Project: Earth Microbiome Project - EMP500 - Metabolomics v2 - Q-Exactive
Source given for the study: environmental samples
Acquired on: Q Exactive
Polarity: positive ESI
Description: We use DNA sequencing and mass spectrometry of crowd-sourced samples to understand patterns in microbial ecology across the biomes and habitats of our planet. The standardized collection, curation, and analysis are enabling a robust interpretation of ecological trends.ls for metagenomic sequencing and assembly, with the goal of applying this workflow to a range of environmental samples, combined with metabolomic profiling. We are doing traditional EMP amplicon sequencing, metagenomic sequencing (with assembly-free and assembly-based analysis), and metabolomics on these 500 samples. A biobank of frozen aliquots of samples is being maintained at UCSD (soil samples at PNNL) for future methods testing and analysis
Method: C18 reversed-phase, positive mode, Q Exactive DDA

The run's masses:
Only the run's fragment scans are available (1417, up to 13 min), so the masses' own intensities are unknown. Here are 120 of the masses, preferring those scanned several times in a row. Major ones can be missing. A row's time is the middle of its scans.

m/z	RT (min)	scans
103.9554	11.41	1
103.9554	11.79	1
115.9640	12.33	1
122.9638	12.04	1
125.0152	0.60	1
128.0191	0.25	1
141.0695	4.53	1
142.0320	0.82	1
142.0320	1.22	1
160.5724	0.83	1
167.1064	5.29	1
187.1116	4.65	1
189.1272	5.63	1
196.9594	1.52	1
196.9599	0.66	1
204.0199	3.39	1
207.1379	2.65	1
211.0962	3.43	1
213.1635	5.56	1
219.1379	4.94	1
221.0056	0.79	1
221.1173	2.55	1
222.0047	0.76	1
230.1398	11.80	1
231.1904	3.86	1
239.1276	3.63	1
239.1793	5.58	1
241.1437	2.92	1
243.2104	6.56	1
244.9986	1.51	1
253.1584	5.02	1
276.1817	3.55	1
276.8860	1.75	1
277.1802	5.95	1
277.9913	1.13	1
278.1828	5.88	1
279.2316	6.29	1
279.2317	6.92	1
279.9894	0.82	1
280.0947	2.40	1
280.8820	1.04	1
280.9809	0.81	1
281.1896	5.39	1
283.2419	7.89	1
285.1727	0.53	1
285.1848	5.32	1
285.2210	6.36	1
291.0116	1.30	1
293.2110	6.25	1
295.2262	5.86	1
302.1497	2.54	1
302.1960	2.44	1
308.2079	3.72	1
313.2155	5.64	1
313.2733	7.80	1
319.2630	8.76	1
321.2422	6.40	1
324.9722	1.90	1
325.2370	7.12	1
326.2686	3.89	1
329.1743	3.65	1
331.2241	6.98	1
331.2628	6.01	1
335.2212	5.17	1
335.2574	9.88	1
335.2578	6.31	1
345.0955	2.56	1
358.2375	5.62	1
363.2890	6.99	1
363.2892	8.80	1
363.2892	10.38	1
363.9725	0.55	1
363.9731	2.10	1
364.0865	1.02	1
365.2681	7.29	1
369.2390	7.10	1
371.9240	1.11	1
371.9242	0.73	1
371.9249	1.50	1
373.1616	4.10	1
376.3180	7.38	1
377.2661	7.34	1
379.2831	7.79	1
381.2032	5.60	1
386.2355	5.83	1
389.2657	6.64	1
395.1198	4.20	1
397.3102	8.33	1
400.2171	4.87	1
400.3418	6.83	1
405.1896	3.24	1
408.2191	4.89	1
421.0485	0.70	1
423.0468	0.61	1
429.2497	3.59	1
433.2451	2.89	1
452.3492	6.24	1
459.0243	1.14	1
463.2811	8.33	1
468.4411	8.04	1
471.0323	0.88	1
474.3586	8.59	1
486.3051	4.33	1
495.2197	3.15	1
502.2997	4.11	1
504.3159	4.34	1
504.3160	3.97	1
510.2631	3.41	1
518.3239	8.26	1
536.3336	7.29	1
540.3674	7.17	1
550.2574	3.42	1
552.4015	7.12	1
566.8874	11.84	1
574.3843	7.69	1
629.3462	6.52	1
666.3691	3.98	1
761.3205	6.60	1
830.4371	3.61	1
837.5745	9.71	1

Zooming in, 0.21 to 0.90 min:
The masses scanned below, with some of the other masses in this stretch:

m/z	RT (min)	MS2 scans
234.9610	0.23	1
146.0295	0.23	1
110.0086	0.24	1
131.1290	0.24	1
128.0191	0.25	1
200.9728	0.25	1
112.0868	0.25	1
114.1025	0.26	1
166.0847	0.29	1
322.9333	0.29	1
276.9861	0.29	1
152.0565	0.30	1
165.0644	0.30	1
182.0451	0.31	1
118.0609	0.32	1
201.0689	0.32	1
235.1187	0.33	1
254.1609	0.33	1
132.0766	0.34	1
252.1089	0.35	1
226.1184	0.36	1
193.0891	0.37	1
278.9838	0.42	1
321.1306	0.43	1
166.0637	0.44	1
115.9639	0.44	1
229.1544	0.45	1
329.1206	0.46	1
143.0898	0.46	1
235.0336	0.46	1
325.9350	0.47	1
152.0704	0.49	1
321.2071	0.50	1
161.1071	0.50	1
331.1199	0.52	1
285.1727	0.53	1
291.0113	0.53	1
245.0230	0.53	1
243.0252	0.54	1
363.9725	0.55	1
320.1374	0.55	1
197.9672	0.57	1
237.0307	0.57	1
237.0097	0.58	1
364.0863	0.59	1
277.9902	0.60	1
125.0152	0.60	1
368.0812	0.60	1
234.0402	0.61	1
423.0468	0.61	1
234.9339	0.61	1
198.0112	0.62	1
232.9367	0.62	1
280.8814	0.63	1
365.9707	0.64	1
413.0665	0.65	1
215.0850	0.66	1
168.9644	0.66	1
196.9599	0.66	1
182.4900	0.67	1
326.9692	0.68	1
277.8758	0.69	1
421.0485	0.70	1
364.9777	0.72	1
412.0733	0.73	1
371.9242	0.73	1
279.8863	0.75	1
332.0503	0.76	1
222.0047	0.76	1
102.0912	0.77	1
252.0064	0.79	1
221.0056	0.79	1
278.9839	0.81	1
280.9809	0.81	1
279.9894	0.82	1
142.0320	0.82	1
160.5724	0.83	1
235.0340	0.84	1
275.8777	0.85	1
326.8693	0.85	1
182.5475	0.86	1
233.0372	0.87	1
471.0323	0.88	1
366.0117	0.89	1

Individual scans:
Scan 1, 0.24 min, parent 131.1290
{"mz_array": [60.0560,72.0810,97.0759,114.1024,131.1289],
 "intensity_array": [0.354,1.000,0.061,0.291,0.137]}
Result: Peaks explained: 114.1024 C5H12N3+, 72.0810 C4H10N+. [M+H]+ of C5H14N4: Agmatine, N=C(N)NCCCCN. Confidence 0.95. Class: Organonitrogen compounds.
Candidates for C5H14N4 [M+H]+, with the chance of each:
0.95 Agmatine, N=C(N)NCCCCN
0.05 other

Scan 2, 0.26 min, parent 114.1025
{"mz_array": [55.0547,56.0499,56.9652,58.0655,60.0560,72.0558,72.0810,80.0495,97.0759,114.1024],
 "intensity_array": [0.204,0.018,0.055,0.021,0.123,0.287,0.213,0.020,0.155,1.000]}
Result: Comes out with scan 1, and together they fit one molecule, C5H14N4, as [M+H]+ there and [M+H-NH3]+ here. So this ion is probably C5H12N3+.

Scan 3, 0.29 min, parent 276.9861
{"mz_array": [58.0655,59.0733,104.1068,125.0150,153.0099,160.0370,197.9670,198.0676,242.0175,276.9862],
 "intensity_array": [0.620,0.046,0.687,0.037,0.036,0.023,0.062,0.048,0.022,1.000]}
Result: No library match. No formula scored well. Low-mass fragments fit 58.0655 C3H8N+.

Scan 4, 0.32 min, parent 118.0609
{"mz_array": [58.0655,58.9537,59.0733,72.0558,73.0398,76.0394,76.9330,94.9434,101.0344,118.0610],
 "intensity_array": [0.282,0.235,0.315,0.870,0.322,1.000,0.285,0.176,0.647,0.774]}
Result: Ion C3H8N3O2+, likely [M+H]+ of C3H7N3O2; structure open. Confidence 0.98.

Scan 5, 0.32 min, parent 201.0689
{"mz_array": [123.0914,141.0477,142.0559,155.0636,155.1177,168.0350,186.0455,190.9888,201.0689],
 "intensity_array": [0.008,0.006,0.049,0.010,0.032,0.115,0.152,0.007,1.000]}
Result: Ion C8H13N2O2S+, likely [M+H]+ of C8H12N2O2S; structure open. Confidence 0.94.

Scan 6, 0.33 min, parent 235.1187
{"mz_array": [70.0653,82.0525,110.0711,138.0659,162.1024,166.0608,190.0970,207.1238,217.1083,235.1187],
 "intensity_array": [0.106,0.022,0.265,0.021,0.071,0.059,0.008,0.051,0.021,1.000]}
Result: [M+H]+ of Cyclo(his-pro) (C11H14N4O2); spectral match. c1nc[nH]c1CC1NC(=O)C2CCCN2C1=O

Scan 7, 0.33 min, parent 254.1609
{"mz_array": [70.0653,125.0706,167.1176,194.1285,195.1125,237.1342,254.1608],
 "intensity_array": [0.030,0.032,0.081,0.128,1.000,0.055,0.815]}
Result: Ion C11H20N5O2+, likely [M+H]+ of C11H19N5O2; structure open. Confidence 0.98.
Candidates for C11H19N5O2 [M+H]+, with the chance of each:
0.59 Verpacamide A, NC(N)=NCCCC1NC(=O)C2CCCN2C1=O
0.41 other

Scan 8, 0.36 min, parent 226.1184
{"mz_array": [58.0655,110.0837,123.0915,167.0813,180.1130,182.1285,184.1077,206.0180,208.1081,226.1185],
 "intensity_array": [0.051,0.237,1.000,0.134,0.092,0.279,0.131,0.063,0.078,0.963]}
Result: Assigned product ions: 208.1081 C10H14N3O2+, 184.1077 C8H14N3O2+, 182.1285 C9H16N3O+, 180.1130 C9H14N3O+, 167.0813 C8H11N2O2+, 123.0915 C7H11N2+. Ion C10H16N3O3+, likely [M+H]+ of C10H15N3O3; structure open. Confidence 0.98. Class: Carboxylic acids and derivatives.
Candidates for C10H15N3O3 [M+H]+, with the chance of each:
0.14 CC(=O)NC(Cc1cnc(C)n1C)C(=O)O (in silico)
0.03 CC(=O)NC(Cc1c(C)ncn1C)C(=O)O (in silico)
0.83 other

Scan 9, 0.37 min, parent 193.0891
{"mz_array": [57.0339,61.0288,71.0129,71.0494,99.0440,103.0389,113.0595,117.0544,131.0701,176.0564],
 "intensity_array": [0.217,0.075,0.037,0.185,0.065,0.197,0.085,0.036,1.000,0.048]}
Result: Fragments: 131.0701 C6H11O3+, 103.0389 C4H7O3+, 71.0494 C4H7O+, 57.0339 C3H5O+. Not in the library, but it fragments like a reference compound (C[S+](C)CCC(O)CC(=O)[O-]) offset by +14.0157 = +CH2. (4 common, 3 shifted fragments) That gives C8H16O3S ([M+H]+). The scaffold is a hypothesis.

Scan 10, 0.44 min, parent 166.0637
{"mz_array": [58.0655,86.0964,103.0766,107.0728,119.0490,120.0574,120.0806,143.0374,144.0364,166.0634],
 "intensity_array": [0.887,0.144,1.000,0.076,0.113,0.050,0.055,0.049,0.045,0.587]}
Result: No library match. No formula scored well. Neutral losses: HPO3 to 86.0964. Low-mass fragments fit 86.0964 C5H12N+, 58.0655 C3H8N+.

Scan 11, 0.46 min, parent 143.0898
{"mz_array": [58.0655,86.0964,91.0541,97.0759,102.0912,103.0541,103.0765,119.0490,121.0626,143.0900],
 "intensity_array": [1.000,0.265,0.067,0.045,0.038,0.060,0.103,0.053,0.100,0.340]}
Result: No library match. No formula scored well.

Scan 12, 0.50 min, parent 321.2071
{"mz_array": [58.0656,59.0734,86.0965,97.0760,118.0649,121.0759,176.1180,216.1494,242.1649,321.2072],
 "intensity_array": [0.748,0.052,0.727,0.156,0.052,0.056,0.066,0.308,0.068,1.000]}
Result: Assigned ions: 216.1494 C13H18N3+, 97.0760 C5H9N2+, 86.0965 C5H12N+, 58.0656 C3H8N+. Ion C20H25N4+, likely [M+H]+ of C20H24N4; structure open. Confidence 0.70.

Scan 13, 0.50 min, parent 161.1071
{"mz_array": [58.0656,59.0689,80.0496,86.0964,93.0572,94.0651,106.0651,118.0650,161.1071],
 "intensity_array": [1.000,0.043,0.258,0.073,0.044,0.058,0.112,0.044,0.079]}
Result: Ion formula C10H13N2+; adduct and structure open. Confidence 0.93.

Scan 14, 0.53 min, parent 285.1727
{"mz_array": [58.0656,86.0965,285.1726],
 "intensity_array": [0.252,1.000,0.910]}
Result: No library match. No formula scored well. Low-mass fragments fit 86.0965 C5H12N+, 58.0656 C3H8N+. Possible markers: 86.0965 (leucine or isoleucine immonium).

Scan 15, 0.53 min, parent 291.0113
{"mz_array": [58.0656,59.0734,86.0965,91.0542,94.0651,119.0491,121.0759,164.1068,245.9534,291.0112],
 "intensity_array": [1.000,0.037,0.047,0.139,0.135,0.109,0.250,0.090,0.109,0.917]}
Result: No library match. Ranked ion formulas (unconfirmed): C11H13Cl2N2OS+ 0.23. Neutral losses: C2H7N to 245.9534. Low-mass fragments fit 58.0656 C3H8N+.

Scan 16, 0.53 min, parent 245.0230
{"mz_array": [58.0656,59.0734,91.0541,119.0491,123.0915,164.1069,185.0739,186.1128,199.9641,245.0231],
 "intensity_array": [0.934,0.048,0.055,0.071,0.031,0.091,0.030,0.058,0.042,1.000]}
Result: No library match. Ranked ion formulas (unconfirmed): C8H9N2O5S+ 0.40. Low-mass fragments fit 91.0541 C7H7+.

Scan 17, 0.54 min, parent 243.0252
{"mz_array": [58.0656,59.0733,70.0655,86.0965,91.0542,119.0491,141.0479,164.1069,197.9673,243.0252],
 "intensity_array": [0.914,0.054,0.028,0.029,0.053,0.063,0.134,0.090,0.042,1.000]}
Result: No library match. Ranked ion formulas (unconfirmed): C9H11N2O2S2+ 0.84. The first would be C9H10N2O2S2 as [M+H]+. Under C9H11N2O2S2+: peaks explained: 197.9673 C7H4NO2S2+, 141.0479 C6H9N2S+, 119.0491 C8H7O+, 91.0542 C7H7+, 58.0656 C3H8N+.

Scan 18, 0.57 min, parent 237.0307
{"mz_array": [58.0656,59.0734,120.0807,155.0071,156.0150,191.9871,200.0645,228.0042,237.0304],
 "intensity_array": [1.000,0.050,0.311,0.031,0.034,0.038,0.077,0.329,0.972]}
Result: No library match. No formula scored well. Low-mass fragments fit 58.0656 C3H8N+.

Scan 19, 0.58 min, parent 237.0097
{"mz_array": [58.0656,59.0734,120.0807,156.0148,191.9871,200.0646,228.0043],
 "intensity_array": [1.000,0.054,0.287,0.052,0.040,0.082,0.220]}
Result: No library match. No formula scored well.

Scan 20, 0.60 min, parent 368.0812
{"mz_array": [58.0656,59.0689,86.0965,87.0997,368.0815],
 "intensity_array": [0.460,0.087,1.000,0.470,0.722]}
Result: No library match. No formula scored well. Low-mass fragments fit 86.0965 C5H12N+, 58.0656 C3H8N+. Possible markers: 86.0965 (leucine or isoleucine immonium).

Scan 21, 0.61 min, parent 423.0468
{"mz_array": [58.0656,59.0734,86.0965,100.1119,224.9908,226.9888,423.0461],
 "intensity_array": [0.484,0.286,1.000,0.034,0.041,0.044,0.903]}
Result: Level 4: C19H20BrClN2O2 | [M+H]+.

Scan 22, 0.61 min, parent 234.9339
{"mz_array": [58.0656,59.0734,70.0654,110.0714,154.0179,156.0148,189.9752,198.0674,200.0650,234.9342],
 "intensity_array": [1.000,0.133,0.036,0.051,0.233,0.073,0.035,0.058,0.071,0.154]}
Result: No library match. No formula scored well.

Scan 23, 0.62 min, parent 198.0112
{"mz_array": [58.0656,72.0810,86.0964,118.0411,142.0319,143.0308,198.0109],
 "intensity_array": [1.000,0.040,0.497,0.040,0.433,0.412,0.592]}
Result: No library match. No formula scored well.

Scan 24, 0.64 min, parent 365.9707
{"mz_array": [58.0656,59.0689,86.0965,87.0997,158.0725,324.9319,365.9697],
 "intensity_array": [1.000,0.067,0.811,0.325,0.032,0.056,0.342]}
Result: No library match. No formula scored well. Low-mass fragments fit 86.0965 C5H12N+, 58.0656 C3H8N+. Possible markers: 86.0965 (leucine or isoleucine immonium).

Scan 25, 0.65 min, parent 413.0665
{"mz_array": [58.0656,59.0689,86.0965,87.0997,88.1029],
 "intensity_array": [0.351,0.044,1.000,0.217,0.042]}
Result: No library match. No formula scored well. Low-mass fragments fit 86.0965 C5H12N+, 58.0656 C3H8N+. Possible markers: 86.0965 (leucine or isoleucine immonium).

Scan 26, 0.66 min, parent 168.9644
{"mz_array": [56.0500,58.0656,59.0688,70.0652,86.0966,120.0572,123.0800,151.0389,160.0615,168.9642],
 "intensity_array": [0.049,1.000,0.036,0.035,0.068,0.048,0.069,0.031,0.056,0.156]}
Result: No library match. No formula scored well.

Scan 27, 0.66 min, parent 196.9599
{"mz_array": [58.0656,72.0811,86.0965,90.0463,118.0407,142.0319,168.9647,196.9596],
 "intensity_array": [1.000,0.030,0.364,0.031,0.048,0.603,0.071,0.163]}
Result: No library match. No formula scored well.

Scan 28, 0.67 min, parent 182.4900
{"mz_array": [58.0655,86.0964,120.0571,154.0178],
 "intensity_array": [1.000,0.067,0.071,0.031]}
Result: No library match. No formula scored well.

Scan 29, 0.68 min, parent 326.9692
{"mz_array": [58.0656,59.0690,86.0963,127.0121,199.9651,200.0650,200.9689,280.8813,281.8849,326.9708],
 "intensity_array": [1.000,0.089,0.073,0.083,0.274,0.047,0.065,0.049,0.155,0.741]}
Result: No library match. No formula scored well. Low-mass fragments fit 86.0963 C5H12N+, 58.0656 C3H8N+.

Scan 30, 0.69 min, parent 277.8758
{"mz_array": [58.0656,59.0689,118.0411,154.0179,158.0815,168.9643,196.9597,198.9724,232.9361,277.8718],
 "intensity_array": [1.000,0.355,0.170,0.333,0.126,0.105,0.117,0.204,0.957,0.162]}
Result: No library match. No formula scored well. Low-mass fragments fit 58.0656 C3H8N+.

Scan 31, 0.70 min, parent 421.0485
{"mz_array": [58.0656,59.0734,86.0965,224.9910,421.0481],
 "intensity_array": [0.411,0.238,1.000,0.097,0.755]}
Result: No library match. Ranked ion formulas (unconfirmed): C12H18KN2O12+ 0.21. Low-mass fragments fit 86.0965 C5H12N+, 58.0656 C3H8N+. Possible markers: 86.0965 (leucine or isoleucine immonium).

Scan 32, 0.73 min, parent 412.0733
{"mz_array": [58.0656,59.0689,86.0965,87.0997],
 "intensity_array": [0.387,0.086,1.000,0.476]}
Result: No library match. No formula scored well. Low-mass fragments fit 86.0965 C5H12N+, 58.0656 C3H8N+. Possible markers: 86.0965 (leucine or isoleucine immonium).

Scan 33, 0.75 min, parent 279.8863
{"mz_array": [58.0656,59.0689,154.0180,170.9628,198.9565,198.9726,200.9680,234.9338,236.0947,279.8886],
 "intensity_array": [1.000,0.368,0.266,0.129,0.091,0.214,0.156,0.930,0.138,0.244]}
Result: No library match. No formula scored well. Low-mass fragments fit 58.0656 C3H8N+.

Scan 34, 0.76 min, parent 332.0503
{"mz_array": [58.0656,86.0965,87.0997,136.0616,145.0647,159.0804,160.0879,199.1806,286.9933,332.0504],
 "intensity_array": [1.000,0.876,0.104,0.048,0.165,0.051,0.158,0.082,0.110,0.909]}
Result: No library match. Ranked ion formulas (unconfirmed): C17H15ClNO2S+ 0.87. The first would be C17H14ClNO2S as [M+H]+. Neutral losses: C2H7N to 286.9933. Low-mass fragments fit 86.0965 C5H12N+, 58.0656 C3H8N+. Possible markers: 86.0965 (leucine or isoleucine immonium).

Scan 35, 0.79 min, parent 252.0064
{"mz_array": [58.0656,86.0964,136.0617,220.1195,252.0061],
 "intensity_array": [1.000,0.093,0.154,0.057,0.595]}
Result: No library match. No formula scored well.

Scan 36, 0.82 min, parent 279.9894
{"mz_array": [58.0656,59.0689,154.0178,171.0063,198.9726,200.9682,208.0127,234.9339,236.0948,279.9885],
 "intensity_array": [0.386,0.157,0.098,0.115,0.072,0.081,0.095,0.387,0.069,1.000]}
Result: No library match. No formula scored well. Low-mass fragments fit 58.0656 C3H8N+.

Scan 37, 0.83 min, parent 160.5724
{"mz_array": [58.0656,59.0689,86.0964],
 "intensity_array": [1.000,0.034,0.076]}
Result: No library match. No formula scored well.

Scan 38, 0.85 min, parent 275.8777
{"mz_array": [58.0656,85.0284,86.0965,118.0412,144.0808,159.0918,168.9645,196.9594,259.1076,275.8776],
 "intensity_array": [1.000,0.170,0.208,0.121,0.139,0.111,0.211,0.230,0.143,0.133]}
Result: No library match. No formula scored well. Low-mass fragments fit 58.0656 C3H8N+.

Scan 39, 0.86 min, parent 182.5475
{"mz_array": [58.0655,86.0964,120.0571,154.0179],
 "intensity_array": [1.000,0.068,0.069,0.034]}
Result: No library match. No formula scored well.

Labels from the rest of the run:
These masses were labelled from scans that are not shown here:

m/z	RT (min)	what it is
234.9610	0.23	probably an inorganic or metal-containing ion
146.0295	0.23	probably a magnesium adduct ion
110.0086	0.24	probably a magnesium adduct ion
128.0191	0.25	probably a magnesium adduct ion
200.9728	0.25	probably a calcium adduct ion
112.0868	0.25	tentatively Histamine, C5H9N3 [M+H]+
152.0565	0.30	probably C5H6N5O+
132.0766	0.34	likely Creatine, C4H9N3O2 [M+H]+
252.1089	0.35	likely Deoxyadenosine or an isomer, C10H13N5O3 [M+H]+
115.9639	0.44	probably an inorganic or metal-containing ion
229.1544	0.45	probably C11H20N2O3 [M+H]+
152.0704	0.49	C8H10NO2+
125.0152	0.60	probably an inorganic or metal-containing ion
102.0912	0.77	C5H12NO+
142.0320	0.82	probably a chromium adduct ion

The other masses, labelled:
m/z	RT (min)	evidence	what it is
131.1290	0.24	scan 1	Agmatine, C5H14N4 [M+H]+
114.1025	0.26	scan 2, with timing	probably [M+H-NH3]+ of the molecule that gives 131.1290 (Agmatine)
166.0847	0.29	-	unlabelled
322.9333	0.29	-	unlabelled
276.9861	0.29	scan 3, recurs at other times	unlabelled (perhaps background, or a peak's tail)
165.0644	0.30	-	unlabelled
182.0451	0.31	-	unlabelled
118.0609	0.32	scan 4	probably C3H7N3O2 [M+H]+
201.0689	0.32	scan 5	probably C8H12N2O2S [M+H]+
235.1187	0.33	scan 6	putatively Cyclo(his-pro), C11H14N4O2 [M+H]+
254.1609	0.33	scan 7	probably C11H19N5O2 [M+H]+
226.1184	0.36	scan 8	probably C10H15N3O3 [M+H]+
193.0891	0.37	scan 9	probably C8H16O3S [M+H]+
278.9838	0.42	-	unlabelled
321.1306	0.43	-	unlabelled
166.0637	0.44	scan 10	unlabelled
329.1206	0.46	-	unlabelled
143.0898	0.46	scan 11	unlabelled
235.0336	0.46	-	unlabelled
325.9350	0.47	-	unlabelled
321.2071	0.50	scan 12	probably C20H24N4 [M+H]+
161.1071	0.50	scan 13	C10H13N2+
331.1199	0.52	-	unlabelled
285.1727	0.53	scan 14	unlabelled
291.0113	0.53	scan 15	unlabelled
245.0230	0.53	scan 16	unlabelled
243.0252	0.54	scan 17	unlabelled
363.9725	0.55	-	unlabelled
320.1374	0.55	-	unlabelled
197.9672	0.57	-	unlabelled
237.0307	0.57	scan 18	unlabelled
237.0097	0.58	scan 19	unlabelled
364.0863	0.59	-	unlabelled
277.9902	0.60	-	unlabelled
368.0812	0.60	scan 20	unlabelled
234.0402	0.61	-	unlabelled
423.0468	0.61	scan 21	probably C19H20BrClN2O2 [M+H]+
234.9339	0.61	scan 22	unlabelled
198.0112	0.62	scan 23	unlabelled
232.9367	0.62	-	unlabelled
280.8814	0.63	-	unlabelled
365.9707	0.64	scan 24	unlabelled
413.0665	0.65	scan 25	unlabelled
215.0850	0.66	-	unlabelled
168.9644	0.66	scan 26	unlabelled
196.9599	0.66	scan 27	unlabelled
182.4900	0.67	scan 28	unlabelled
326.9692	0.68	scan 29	unlabelled
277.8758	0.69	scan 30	unlabelled
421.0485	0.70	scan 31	unlabelled
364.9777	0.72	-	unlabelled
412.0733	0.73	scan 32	unlabelled
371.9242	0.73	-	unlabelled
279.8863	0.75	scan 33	unlabelled
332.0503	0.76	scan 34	unlabelled
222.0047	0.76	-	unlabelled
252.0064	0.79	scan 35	unlabelled
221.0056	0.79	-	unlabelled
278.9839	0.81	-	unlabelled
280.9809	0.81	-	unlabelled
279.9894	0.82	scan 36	unlabelled
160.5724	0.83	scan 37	unlabelled
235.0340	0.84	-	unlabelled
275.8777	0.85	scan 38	unlabelled
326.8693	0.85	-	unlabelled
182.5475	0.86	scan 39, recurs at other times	unlabelled (perhaps background, or a peak's tail)
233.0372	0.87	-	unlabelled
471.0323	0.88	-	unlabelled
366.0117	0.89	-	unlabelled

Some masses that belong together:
- At 0.24 min, 2 masses probably come from one molecule, Agmatine (C5H14N4): 131.1290 [M+H]+ and 114.1025 [M+H-NH3]+.